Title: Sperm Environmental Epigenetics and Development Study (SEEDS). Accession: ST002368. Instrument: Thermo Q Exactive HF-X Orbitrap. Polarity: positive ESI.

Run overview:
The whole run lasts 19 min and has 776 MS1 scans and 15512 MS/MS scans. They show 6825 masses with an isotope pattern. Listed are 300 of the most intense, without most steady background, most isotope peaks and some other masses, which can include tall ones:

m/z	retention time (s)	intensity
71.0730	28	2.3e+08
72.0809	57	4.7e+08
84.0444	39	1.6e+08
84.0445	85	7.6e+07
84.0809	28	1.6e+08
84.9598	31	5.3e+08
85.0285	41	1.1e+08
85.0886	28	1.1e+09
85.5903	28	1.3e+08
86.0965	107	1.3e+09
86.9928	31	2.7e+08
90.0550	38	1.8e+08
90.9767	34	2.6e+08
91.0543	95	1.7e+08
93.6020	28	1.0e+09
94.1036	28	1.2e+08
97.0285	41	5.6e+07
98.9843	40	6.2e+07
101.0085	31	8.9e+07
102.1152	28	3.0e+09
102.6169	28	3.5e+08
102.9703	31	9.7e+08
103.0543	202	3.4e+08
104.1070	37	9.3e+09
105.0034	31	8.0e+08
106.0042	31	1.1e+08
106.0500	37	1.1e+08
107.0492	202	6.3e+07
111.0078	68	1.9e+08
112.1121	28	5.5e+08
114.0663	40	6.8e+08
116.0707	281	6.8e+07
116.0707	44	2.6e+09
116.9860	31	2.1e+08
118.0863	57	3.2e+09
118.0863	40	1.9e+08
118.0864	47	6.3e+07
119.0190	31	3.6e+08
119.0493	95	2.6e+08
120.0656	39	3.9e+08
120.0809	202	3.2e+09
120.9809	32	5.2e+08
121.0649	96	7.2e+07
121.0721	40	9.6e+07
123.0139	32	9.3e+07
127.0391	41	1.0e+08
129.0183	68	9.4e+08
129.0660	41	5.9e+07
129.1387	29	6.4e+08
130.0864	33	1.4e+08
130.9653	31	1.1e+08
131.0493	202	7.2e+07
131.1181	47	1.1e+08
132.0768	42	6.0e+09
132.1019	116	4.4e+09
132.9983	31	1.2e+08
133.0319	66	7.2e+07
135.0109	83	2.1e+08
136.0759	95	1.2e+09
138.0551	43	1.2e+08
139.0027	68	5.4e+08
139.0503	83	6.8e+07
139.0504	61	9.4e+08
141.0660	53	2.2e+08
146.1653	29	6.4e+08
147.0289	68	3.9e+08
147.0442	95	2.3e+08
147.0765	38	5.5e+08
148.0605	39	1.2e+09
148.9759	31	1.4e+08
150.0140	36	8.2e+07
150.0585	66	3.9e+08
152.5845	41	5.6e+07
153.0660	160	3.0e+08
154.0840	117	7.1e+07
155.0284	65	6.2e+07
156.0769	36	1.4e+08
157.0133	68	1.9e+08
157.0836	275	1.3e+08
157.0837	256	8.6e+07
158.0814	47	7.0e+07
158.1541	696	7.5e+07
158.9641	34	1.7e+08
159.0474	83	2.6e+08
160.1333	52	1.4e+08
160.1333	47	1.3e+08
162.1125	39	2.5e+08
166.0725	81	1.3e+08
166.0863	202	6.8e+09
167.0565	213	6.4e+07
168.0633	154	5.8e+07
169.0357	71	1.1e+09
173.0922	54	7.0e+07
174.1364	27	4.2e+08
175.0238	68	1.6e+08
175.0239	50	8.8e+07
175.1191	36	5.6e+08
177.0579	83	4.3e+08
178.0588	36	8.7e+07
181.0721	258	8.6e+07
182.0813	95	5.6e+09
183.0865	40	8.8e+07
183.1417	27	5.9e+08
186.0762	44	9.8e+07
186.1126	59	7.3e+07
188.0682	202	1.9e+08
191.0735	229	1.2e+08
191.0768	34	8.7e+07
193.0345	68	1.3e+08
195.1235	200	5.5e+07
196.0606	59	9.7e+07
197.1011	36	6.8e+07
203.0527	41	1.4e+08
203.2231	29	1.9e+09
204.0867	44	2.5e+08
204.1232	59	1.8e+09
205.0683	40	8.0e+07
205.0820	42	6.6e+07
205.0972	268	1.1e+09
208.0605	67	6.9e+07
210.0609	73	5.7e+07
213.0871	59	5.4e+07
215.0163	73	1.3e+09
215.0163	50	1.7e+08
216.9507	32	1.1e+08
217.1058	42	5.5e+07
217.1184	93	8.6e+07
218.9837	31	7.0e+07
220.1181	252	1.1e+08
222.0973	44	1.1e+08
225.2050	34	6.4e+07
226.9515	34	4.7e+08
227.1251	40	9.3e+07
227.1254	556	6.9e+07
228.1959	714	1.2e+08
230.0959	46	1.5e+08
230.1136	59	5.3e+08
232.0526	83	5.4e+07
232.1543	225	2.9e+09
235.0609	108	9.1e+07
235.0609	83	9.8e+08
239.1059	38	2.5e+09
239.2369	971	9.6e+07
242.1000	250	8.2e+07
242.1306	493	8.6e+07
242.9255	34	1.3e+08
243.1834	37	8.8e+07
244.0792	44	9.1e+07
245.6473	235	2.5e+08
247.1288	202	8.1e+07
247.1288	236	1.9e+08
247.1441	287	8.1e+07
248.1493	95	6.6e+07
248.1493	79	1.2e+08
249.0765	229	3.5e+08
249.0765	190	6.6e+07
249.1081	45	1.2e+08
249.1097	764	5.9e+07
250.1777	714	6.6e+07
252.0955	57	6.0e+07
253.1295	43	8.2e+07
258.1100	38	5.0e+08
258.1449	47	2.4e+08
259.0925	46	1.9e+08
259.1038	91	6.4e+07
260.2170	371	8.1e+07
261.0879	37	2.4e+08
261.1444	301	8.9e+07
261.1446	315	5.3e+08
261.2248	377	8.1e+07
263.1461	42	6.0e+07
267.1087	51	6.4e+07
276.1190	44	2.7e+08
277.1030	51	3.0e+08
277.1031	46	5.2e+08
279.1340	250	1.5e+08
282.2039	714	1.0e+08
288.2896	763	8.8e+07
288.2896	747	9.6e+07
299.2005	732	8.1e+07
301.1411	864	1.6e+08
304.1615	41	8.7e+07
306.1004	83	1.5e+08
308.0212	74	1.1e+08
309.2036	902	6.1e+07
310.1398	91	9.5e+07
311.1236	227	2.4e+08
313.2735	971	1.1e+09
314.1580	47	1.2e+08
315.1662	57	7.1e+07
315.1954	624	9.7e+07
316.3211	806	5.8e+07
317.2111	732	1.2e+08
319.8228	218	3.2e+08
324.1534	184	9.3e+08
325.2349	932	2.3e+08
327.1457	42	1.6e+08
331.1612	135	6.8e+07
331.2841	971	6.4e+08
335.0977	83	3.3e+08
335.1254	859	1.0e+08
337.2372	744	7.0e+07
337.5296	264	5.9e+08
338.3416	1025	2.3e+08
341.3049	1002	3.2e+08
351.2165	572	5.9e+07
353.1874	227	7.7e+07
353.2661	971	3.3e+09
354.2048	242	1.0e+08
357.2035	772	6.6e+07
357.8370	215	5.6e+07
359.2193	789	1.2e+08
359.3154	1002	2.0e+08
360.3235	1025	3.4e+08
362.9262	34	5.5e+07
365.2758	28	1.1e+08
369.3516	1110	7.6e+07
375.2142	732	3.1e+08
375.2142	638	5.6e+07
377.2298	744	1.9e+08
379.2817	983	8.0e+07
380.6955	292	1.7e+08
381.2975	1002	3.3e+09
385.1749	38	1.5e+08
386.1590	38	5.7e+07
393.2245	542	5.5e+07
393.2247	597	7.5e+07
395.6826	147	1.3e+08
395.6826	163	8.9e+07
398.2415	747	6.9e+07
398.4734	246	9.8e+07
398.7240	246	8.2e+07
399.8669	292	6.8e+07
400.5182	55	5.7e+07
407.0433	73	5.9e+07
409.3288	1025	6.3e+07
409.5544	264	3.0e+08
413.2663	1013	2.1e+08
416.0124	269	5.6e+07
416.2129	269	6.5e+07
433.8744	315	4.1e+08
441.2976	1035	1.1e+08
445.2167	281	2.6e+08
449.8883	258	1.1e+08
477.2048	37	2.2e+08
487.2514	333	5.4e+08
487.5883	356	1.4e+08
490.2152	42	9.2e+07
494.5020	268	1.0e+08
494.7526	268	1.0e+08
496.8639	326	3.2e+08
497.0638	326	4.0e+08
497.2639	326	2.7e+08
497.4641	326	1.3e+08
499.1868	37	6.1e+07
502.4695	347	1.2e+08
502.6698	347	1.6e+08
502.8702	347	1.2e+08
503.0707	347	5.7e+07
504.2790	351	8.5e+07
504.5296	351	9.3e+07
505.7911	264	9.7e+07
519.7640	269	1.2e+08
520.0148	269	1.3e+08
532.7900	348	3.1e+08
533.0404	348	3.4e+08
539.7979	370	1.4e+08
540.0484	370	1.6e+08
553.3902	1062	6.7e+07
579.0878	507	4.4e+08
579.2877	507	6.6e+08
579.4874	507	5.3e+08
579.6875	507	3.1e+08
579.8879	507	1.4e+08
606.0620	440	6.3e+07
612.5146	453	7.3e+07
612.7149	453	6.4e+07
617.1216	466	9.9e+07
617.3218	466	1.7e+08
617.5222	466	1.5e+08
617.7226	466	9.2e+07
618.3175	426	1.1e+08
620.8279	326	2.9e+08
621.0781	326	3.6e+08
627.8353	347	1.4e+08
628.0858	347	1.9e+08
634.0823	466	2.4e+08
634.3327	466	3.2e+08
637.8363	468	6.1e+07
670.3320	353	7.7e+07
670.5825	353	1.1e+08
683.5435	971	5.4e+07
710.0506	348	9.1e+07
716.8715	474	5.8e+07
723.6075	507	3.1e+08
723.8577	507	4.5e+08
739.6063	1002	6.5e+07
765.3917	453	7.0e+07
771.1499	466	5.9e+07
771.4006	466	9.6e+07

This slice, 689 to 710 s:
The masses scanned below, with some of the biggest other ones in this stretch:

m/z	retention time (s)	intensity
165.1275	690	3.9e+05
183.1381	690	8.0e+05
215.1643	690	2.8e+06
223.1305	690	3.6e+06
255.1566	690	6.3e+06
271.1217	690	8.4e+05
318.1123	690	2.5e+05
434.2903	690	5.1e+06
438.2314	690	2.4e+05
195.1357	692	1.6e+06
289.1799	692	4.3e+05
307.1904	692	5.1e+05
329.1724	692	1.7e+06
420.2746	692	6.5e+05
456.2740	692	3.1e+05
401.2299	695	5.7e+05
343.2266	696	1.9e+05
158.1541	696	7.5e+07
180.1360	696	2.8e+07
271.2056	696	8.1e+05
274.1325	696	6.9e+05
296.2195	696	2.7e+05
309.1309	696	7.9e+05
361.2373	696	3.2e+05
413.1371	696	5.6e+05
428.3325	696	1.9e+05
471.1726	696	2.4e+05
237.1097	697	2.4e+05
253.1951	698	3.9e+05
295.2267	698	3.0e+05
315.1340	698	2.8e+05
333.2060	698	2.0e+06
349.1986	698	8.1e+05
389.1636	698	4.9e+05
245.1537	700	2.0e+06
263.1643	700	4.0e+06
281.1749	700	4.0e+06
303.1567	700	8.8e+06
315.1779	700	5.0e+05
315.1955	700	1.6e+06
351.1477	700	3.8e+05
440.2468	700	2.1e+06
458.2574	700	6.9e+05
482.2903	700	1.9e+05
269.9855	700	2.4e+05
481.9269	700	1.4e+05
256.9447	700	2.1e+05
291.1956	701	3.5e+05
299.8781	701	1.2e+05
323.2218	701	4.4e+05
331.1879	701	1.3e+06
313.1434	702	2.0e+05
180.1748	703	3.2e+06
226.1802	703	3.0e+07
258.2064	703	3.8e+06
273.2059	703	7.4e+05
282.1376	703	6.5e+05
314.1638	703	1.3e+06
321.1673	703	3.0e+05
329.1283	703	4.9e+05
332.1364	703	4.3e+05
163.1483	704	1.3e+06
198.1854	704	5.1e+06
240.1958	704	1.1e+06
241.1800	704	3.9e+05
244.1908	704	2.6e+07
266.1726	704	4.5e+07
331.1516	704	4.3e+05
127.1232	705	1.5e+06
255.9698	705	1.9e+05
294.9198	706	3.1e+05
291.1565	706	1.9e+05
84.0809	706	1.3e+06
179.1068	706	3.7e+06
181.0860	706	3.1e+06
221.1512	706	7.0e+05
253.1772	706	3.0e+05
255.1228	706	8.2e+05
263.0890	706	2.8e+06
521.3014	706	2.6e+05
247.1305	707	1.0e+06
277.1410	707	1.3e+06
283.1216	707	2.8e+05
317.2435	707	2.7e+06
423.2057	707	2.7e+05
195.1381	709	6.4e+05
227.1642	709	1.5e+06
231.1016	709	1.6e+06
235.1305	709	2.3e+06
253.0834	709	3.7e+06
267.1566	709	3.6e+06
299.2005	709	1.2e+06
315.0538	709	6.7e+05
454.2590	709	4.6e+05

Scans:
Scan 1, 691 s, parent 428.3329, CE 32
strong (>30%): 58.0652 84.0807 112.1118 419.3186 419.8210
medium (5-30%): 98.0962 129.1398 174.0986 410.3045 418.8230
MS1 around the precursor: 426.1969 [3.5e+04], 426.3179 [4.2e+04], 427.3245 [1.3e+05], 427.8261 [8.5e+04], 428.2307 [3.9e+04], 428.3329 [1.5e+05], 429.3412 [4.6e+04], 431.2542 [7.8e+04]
Fragments with one fitting formula: 112.1118 C7H14N+, 98.0962 C6H12N+, 84.0807 C5H10N+, 58.0652 C3H8N+. Commonly read as 84.0807 (lysine or pipecolate immonium), though other structures fit. Formula: undetermined. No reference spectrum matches.

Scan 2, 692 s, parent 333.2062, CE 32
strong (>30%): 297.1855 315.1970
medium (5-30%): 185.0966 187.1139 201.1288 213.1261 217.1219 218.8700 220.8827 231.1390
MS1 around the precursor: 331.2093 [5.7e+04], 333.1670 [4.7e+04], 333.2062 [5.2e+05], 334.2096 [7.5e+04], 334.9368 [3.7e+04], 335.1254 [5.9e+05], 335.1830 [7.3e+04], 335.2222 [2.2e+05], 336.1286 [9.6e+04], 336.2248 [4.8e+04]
Neutral losses: H2O to 315.1970, 2 H2O to 297.1855. Formula: undetermined. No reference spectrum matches.

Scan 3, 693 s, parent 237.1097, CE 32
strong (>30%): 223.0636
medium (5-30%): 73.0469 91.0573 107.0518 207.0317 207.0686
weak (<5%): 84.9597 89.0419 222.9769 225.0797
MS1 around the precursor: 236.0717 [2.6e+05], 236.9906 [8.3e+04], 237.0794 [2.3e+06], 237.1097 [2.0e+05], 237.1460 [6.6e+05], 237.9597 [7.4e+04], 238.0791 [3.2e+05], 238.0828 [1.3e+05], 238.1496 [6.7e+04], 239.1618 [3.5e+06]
Reads as siloxane background ion. Estimated probability 0.95. The spectrum may be mixed.

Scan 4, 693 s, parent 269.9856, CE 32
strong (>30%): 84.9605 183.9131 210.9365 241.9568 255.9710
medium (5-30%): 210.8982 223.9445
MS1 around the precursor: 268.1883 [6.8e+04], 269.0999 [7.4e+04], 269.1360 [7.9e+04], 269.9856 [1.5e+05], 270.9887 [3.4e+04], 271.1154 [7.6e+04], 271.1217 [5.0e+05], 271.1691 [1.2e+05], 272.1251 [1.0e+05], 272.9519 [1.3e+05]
Reads as inorganic or metal-containing ion. Estimated probability 0.80.

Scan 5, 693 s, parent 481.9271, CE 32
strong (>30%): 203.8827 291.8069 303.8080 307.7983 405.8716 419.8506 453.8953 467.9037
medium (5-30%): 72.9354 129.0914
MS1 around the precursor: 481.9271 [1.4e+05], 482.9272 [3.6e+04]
Reads as inorganic or metal-containing ion. Estimated probability 0.80.

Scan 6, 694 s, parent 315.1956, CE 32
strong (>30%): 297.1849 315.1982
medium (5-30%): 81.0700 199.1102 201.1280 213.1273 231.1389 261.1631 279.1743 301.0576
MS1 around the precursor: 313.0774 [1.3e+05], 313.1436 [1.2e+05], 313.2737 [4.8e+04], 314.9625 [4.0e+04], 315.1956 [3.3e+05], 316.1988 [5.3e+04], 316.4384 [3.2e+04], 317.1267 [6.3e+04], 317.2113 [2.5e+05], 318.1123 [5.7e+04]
Neutral losses: H2O to 297.1849, 2 H2O to 279.1743, 3 H2O to 261.1631. Tentative formulas, best first: C20H27O3+ 0.95. If C20H27O3+: assigned ions: 297.1849 C20H25O2+, 279.1743 C20H23O+, 261.1631 C20H21+, 231.1389 C15H19O2+, 213.1273 C15H17O+, 201.1280 C14H17O+, 81.0700 C6H9+. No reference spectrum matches.

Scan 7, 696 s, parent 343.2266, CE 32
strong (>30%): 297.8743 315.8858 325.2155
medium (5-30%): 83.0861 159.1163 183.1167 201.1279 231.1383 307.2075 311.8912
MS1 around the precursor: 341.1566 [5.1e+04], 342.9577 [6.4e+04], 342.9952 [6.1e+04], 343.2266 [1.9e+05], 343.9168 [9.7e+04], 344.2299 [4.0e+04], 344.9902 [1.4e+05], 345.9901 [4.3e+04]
Neutral losses: H2O to 325.2155. Fragments with one fitting formula: 83.0861 C6H11+. Formula: undetermined. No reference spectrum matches. The spectrum may be mixed.

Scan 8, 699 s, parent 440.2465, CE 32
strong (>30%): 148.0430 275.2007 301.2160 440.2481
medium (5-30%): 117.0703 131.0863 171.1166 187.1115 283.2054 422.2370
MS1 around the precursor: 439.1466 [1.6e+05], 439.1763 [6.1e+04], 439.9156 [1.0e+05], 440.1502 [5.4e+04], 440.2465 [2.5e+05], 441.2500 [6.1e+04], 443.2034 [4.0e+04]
Composition C23H38NO5S+; not identified further. Estimated probability 0.99.
Assigned peaks:
117.0703: C9H9+
131.0863: C10H11+
148.0430: C5H10NO2S+
171.1166: C13H15+
187.1115: C13H15O+
275.2007: C18H27O2+
283.2054: C20H27O+
301.2160: C20H29O2+
422.2370: C23H36NO4S+ loss of H2O
440.2481: C23H38NO5S+ (precursor)

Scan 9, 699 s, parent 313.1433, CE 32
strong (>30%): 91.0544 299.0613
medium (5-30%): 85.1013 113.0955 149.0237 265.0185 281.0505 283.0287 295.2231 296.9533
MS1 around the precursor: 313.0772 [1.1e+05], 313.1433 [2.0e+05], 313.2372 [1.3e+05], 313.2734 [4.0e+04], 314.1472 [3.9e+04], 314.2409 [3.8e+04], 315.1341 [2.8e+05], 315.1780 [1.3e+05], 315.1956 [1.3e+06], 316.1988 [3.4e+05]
Fragments with one fitting formula: 91.0544 C7H7+, 85.1013 C6H13+. Commonly read as 91.0544 (benzyl or tropylium), though other structures fit. Formula: undetermined. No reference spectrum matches. The spectrum may be mixed.

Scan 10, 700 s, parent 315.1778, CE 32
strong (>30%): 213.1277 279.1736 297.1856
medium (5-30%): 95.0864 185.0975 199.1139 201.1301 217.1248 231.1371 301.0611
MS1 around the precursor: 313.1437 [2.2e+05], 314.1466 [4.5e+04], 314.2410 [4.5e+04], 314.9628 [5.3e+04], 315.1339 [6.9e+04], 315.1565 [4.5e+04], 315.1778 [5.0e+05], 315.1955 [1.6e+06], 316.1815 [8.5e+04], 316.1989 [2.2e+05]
Ion formula probably C12H23N6O4+. The call may need more than this one scan. The spectrum may be mixed.

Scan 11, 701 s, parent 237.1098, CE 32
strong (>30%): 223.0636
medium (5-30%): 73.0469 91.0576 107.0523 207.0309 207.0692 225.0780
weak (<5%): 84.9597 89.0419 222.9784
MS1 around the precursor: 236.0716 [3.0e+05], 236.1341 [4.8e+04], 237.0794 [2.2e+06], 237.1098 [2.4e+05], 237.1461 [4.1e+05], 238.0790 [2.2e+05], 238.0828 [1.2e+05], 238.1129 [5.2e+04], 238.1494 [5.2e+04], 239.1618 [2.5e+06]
Reads as siloxane background ion. Estimated probability 0.95. The spectrum may be mixed.

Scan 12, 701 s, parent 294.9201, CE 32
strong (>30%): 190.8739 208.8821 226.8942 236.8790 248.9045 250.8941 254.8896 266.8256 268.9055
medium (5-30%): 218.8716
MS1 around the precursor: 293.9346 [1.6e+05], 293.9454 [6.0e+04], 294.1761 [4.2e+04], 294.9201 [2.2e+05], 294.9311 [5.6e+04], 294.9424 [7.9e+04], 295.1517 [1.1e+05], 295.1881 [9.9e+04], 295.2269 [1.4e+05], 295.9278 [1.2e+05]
Reads as inorganic or metal-containing ion. Estimated probability 0.80. The spectrum may be mixed.

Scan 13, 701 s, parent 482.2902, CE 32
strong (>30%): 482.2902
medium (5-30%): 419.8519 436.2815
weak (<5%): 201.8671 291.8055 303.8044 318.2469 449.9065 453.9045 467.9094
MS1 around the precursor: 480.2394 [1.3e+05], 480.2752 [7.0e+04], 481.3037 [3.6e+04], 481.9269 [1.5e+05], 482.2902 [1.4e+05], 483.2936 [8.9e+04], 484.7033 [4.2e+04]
Composition C29H40NO5+; not identified further. This scan alone may not settle the call. The spectrum may be mixed.

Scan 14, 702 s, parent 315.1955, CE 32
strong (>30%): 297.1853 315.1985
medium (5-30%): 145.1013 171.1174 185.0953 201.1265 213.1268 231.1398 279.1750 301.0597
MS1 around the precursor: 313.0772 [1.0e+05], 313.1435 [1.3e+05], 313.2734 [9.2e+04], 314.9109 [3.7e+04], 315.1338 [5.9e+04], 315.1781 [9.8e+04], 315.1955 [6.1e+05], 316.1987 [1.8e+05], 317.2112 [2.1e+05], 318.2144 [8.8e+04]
Neutral losses: H2O to 297.1853, 2 H2O to 279.1750. Fragments with one fitting formula: 171.1174 C13H15+, 145.1013 C11H13+. Formula: undetermined. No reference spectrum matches.

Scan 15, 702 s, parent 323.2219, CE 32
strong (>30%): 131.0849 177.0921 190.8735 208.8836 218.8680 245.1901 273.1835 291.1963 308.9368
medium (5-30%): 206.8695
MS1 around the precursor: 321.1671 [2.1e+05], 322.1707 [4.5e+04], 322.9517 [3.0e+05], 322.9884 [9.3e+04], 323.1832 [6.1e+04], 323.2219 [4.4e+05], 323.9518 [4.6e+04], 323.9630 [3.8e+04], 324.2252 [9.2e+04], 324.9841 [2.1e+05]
Ion formula probably C19H31O4+. This scan alone may not settle the call. Much of the strong signal is not assigned to this ion. The spectrum may be mixed.

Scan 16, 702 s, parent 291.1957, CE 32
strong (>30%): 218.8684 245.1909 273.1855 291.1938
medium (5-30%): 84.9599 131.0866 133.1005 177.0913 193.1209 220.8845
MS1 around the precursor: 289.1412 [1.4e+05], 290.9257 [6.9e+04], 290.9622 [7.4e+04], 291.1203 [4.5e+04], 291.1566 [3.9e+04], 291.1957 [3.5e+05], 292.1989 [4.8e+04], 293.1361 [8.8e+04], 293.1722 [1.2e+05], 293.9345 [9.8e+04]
Neutral losses: H2O to 273.1855, CH2O2 to 245.1909. Formula: undetermined. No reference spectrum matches.

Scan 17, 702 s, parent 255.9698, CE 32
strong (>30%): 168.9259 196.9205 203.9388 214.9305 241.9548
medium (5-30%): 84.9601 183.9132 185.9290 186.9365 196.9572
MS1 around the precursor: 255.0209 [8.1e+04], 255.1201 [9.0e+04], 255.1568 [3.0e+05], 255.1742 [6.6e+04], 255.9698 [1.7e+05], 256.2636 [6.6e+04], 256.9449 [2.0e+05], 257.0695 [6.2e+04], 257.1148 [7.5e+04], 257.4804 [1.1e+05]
Reads as inorganic or metal-containing ion. Estimated probability 0.80. The spectrum may be mixed.

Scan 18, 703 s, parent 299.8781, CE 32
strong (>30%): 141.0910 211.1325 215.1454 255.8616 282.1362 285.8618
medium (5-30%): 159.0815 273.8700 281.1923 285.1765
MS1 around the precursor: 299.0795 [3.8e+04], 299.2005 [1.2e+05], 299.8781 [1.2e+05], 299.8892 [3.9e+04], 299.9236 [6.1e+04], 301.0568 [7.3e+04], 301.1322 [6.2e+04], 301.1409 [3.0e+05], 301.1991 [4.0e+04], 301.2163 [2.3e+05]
Formula: undetermined. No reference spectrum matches. The spectrum may be mixed.

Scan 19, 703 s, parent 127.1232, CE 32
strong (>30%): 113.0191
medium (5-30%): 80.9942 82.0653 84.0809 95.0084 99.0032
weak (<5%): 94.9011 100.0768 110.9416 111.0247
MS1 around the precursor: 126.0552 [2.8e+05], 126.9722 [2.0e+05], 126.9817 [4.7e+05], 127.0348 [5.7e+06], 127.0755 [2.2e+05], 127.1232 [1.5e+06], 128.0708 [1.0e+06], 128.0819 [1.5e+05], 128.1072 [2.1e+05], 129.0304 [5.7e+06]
Fragments with one fitting formula: 84.0809 C5H10N+, 82.0653 C5H8N+. Commonly read as 84.0809 (lysine or pipecolate immonium), though other structures fit. Formula: undetermined. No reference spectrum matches. The spectrum may be mixed.

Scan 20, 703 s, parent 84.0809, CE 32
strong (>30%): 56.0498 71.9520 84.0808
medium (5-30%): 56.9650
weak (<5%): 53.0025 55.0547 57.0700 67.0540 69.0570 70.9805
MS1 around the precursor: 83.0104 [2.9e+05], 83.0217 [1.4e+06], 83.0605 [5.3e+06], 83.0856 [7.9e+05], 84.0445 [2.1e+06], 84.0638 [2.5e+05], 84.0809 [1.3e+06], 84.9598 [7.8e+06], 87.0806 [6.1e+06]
Composition C5H10N+; not identified further. This scan alone may not settle the call. The spectrum may be mixed.

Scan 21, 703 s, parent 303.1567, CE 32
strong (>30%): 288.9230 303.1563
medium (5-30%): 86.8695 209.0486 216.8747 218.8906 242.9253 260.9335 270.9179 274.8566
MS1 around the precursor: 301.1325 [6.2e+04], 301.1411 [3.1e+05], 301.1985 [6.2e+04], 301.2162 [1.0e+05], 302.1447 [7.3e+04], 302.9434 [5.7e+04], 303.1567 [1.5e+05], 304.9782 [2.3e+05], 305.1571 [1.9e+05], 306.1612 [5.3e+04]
Ion formula probably C16H24NaO4+. This scan alone may not settle the call.

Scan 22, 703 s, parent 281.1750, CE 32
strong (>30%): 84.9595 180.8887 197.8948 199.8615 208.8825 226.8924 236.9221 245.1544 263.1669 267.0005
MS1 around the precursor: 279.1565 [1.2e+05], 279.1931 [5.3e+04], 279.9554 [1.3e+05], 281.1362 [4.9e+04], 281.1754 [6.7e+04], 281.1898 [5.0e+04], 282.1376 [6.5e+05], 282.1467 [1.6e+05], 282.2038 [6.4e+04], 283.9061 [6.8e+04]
Ion formula probably C16H25O4+. The spectrum may be mixed.

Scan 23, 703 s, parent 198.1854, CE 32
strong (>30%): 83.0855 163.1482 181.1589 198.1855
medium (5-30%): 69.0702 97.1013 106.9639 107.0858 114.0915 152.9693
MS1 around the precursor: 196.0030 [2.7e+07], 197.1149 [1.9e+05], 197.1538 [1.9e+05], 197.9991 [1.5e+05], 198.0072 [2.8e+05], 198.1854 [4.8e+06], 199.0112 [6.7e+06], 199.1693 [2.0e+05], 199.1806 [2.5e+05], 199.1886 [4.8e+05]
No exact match. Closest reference: 12-Hydroxy lauric acid, O=C(O)CCCCCCCCCCCO ([M+H-H2O]+ 199.1693), shifted by -0.9840 (+HN -O). That gives C12H24NO+. Likely change: O replaced by NH (such as acid to amide). The scaffold is a hypothesis.
Assigned peaks:
69.0702: C5H9+
83.0855: C6H11+
97.1013: C7H13+
107.0858: C8H11+
114.0915: C6H12NO+ loss of C6H12
163.1482: C12H19+ loss of H2O + NH3
181.1589: C12H21O+ loss of NH3
198.1855: C12H24NO+ (precursor)

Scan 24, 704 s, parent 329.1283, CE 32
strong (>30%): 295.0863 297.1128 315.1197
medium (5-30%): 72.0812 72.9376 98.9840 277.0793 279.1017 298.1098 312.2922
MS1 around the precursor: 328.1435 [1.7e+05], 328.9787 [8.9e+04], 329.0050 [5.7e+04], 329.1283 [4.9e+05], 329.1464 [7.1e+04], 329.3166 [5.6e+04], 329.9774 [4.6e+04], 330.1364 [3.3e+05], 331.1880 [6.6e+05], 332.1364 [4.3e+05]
Fragments with one fitting formula: 72.0812 C4H10N+. Formula: undetermined. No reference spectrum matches.

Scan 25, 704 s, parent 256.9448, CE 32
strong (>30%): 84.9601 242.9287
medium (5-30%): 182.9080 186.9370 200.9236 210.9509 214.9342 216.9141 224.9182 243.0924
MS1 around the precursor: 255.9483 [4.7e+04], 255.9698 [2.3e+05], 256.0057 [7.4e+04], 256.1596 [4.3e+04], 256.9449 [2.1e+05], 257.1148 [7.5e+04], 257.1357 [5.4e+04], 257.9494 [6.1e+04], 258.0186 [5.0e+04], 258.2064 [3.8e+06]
Reads as inorganic or metal-containing ion. Estimated probability 0.80.

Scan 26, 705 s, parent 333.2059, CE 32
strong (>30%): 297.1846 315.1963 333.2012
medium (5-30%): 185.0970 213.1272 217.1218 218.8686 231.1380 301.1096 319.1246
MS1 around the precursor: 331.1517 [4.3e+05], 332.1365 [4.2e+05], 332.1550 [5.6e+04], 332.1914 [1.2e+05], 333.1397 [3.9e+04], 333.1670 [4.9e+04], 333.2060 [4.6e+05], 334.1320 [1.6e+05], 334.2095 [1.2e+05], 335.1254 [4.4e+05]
Neutral losses: H2O to 315.1963, 2 H2O to 297.1846. Tentative formulas, best first: C20H29O4+ 0.96. If right, neutral C20H28O4, [M+H]+. If C20H29O4+: assigned product ions: 315.1963 C20H27O3+, 297.1846 C20H25O2+, 231.1380 C15H19O2+, 217.1218 C14H17O2+, 213.1272 C15H17O+, 185.0970 C13H13O+. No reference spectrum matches.

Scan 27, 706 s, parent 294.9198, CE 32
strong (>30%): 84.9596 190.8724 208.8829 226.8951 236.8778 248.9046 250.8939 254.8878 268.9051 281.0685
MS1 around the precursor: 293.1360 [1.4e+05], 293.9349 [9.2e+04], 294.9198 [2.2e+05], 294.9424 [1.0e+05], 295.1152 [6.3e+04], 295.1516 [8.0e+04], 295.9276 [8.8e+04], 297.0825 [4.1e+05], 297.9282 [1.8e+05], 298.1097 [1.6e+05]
Reads as inorganic or metal-containing ion. Estimated probability 0.80. The spectrum may be mixed.

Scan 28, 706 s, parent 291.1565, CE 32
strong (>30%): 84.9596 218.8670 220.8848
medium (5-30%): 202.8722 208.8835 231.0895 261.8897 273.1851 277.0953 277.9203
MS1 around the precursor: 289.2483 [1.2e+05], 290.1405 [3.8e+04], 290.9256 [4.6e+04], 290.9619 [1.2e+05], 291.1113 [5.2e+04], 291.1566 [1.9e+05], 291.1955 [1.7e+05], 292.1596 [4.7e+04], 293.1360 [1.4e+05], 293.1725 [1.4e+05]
Reads as inorganic or metal-containing ion. This scan alone may not settle the call. Estimated probability 0.78. The spectrum may be mixed.

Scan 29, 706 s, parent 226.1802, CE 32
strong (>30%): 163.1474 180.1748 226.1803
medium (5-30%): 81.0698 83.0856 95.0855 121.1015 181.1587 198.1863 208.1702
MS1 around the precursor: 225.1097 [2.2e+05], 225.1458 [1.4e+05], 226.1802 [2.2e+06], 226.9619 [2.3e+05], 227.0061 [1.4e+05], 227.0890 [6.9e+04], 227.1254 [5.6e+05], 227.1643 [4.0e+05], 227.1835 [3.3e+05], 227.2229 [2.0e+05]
Composition C13H24NO2+; not identified further. May be an in-source fragment. Estimated probability 0.99.
Assigned peaks:
81.0698: C6H9+
83.0856: C6H11+
95.0855: C7H11+
121.1015: C9H13+
163.1474: C12H19+ loss of CH5NO2
180.1748: C12H22N+ loss of CH2O2
181.1587: C12H21O+ loss of CH3NO
198.1863: C12H24NO+ loss of CO
208.1702: C13H22NO+ loss of H2O
226.1803: C13H24NO2+ (precursor)

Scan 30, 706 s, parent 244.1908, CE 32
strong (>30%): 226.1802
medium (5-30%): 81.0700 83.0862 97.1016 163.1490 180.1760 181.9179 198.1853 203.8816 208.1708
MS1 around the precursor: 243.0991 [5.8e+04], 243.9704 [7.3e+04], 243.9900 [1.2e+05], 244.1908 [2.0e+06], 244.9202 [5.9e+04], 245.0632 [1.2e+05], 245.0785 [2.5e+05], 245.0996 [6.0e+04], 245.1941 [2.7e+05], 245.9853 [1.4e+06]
C13H26NO3+; most likely C13H25NO3 as [M+H]+. No structure assigned. Estimated probability 0.95. Class: Fatty Acyls.
Assigned peaks:
81.0700: C6H9+
83.0862: C6H11+
97.1016: C7H13+
163.1490: C12H19+
198.1853: C12H24NO+ loss of CH2O2
226.1802: C13H24NO2+ loss of H2O
Chance of each structure for C13H25NO3 [M+H]+:
13-amino-13-oxotridecanoic acid, NC(=O)CCCCCCCCCCCC(=O)O (in silico): 21%
other: 79%

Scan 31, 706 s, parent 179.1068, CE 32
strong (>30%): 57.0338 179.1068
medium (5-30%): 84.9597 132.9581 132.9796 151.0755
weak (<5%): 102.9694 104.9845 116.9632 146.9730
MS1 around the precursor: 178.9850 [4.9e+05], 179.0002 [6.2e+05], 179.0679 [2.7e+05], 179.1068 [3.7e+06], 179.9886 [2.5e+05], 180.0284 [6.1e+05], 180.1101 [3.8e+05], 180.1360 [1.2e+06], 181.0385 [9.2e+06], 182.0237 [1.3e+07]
C11H15O2+; most likely C11H14O2 as [M+H]+. No structure assigned. Estimated probability 0.90.
Assigned peaks:
57.0338: C3H5O+
151.0755: C9H11O2+ loss of C2H4
179.1068: C11H15O2+ (precursor)
Chance of each structure for C11H14O2 [M+H]+:
1-(4-ethoxyphenyl)propan-1-one, CCOc1ccc(C(=O)CC)cc1: 19%
other: 81%

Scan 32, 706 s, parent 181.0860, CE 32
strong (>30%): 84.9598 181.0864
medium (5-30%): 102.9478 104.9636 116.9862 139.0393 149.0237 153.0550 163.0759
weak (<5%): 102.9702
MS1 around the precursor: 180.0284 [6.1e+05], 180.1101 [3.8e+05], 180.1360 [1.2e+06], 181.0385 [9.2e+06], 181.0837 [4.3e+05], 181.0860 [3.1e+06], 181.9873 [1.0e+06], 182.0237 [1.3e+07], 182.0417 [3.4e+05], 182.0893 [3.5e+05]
Composition C10H13O3+; not identified further. This scan alone may not settle the call. Much of the strong signal is not assigned to this ion. The spectrum may be mixed.

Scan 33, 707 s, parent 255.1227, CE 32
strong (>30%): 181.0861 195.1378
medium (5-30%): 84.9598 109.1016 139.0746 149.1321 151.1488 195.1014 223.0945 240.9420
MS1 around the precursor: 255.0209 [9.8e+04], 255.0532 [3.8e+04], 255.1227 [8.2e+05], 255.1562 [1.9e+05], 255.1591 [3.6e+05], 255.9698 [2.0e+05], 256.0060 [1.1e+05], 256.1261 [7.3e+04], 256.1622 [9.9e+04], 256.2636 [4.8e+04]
C13H19O5+; most likely C13H18O5 as [M+H]+. No structure assigned. This scan alone may not settle the call. Estimated probability 0.90.
Assigned peaks:
109.1016: C8H13+
139.0746: C8H11O2+
149.1321: C11H17+
181.0861: C10H13O3+ loss of C3H6O2
195.1014: C11H15O3+ loss of C2H4O2

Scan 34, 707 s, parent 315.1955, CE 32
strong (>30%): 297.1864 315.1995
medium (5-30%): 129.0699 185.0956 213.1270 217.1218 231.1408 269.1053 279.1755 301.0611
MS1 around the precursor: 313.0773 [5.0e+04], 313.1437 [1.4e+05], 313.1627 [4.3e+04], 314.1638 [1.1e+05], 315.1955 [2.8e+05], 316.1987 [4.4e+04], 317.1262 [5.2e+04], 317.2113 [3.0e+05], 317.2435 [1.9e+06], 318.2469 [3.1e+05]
Neutral losses: 2 H2O to 279.1755. Fragments with one fitting formula: 129.0699 C10H9+. Formula: undetermined. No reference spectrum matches.

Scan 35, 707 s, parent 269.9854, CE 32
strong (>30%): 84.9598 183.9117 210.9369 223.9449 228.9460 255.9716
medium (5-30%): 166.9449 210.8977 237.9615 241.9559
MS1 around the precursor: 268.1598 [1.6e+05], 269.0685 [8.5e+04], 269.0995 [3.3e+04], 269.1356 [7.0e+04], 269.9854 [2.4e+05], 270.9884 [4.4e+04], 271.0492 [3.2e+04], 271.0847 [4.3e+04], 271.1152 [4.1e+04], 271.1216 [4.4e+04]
Reads as inorganic or metal-containing ion. Estimated probability 0.80.

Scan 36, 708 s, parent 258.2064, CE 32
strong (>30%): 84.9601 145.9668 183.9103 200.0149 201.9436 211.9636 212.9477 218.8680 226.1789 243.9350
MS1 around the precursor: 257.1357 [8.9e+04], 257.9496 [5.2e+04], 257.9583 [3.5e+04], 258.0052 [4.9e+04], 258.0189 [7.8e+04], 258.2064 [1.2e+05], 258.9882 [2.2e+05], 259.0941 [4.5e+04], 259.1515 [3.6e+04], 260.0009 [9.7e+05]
Ion formula probably C14H28NO3+. Much of the strong signal is not assigned to this ion. The spectrum may be mixed.

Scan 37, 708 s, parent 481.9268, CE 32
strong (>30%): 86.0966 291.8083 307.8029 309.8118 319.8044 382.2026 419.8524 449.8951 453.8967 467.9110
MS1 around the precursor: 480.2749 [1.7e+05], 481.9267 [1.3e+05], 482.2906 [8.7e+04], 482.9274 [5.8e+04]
Reads as inorganic or metal-containing ion. Estimated probability 0.65.

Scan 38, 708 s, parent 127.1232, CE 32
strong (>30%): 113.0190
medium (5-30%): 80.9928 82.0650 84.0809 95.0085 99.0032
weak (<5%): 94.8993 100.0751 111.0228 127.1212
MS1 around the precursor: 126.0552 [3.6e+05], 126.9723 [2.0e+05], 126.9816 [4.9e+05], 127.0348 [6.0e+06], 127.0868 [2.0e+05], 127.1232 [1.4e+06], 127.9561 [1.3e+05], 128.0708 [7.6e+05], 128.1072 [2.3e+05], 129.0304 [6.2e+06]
Ion formula probably C7H15N2+. The call may need more than this one scan. Much of the strong signal is not assigned to this ion. The spectrum may be mixed.

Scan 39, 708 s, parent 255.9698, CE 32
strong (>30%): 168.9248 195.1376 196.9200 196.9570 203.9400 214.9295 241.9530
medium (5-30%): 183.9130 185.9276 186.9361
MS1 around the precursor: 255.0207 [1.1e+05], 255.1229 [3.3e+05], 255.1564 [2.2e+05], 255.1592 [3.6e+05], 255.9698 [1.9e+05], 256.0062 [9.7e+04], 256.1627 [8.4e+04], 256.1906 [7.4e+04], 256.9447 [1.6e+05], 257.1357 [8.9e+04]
Reads as inorganic or metal-containing ion. Estimated probability 0.80. The spectrum may be mixed.

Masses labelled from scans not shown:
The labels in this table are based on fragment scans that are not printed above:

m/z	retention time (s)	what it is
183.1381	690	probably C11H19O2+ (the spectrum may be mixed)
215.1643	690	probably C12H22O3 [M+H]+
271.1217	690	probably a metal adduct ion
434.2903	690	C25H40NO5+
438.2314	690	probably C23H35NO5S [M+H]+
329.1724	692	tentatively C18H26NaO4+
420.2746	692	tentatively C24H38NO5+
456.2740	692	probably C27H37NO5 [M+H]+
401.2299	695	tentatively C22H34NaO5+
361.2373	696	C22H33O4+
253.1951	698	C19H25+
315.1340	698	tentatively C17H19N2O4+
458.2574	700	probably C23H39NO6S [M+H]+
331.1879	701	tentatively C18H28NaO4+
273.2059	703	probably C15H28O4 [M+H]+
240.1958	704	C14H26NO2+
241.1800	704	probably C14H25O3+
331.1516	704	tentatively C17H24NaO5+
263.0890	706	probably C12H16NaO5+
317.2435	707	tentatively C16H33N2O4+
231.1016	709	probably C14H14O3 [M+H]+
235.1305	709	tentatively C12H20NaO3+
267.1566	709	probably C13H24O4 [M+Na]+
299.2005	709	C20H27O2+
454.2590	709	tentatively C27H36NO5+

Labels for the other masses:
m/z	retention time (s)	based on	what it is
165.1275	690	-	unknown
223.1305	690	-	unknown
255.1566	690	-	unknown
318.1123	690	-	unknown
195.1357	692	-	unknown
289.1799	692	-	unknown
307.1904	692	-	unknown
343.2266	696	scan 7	unknown
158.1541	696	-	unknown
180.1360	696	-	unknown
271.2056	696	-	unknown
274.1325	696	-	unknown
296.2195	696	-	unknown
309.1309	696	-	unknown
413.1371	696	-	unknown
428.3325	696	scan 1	unknown
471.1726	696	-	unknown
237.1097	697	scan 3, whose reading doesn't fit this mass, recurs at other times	unknown (perhaps background, or a peak's tail)
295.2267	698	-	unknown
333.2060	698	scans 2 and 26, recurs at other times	unknown (perhaps background, or a peak's tail)
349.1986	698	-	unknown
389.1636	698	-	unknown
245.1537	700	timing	probably [M+H-2H2O]+ of the molecule that gives 281.1749 (tentatively C16H24O4)
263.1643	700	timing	probably [M+H-H2O]+ of the molecule that gives 281.1749 (tentatively C16H24O4)
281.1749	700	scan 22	tentatively C16H25O4+ (the spectrum may be mixed), which with 303.1567, 263.1643 and 245.1537 fits [M+H]+ of C16H24O4
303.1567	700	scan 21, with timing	probably [M+Na]+ of the molecule that gives 281.1749 (tentatively C16H24O4)
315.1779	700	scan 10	tentatively C12H23N6O4+ (the spectrum may be mixed)
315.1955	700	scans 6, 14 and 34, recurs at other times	unknown (perhaps background, or a peak's tail)
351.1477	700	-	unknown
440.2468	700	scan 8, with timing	probably [M+H-H2O]+ of the molecule that gives 458.2574 (C23H39NO6S)
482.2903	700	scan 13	probably C29H40NO5+ (the spectrum may be mixed)
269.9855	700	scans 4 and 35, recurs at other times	probably an inorganic or metal-containing ion (perhaps background, or a peak's tail)
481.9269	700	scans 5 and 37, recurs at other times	probably an inorganic or metal-containing ion (perhaps background, or a peak's tail)
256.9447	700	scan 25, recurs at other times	probably an inorganic or metal-containing ion (perhaps background, or a peak's tail)
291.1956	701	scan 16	unknown
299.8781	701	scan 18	unknown
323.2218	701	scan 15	tentatively C19H31O4+ (the spectrum may be mixed)
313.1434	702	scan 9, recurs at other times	unknown (perhaps background, or a peak's tail)
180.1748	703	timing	probably an in-source fragment of the molecule that gives 226.1802 (C13H24NO2+)
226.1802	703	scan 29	C13H24NO2+
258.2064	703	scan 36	tentatively C14H28NO3+ (the spectrum may be mixed)
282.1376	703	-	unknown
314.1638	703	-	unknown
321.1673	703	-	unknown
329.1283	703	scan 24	unknown
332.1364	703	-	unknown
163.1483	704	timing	probably an in-source fragment of the molecule that gives 244.1908 (C13H25NO3)
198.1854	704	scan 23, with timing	C12H24NO+, probably an in-source fragment of the molecule that gives 244.1908 (C13H25NO3)
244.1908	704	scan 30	probably C13H25NO3 [M+H]+
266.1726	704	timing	probably [M+Na]+ of the molecule that gives 244.1908 (C13H25NO3)
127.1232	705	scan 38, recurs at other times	tentatively C7H15N2+ (the spectrum may be mixed) (perhaps background, or a peak's tail)
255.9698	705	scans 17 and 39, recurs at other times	probably an inorganic or metal-containing ion (perhaps background, or a peak's tail)
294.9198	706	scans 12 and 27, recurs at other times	probably an inorganic or metal-containing ion (perhaps background, or a peak's tail)
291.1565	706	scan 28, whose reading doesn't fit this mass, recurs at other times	unknown (perhaps background, or a peak's tail)
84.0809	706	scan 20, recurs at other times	probably C5H10N+ (the spectrum may be mixed) (perhaps background, or a peak's tail)
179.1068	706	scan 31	probably C11H14O2 [M+H]+
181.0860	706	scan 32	probably C10H13O3+ (the spectrum may be mixed)
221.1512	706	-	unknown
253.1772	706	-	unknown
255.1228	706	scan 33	probably C13H18O5 [M+H]+
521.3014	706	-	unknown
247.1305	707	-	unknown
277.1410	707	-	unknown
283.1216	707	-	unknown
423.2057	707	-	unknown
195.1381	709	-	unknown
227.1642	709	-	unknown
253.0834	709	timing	probably [M+Na]+ of the molecule that gives 231.1016 (C14H14O3)
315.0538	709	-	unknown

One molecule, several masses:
- At 700 s, 2 masses probably come from one molecule, C23H39NO6S: 458.2574 [M+H]+ and 440.2468 [M+H-H2O]+.
- At 700 s, 4 masses probably come from one molecule, C16H24O4: 281.1749 [M+H]+, 303.1567 [M+Na]+, 263.1643 [M+H-H2O]+ and 245.1537 [M+H-2H2O]+.
- At 704 s, 4 masses probably come from one molecule, C13H25NO3: 244.1908 [M+H]+, 266.1726 [M+Na]+, 163.1483 fragment and 198.1854 fragment.
- At 709 s, 2 masses probably come from one molecule, C14H14O3: 231.1016 [M+H]+ and 253.0834 [M+Na]+.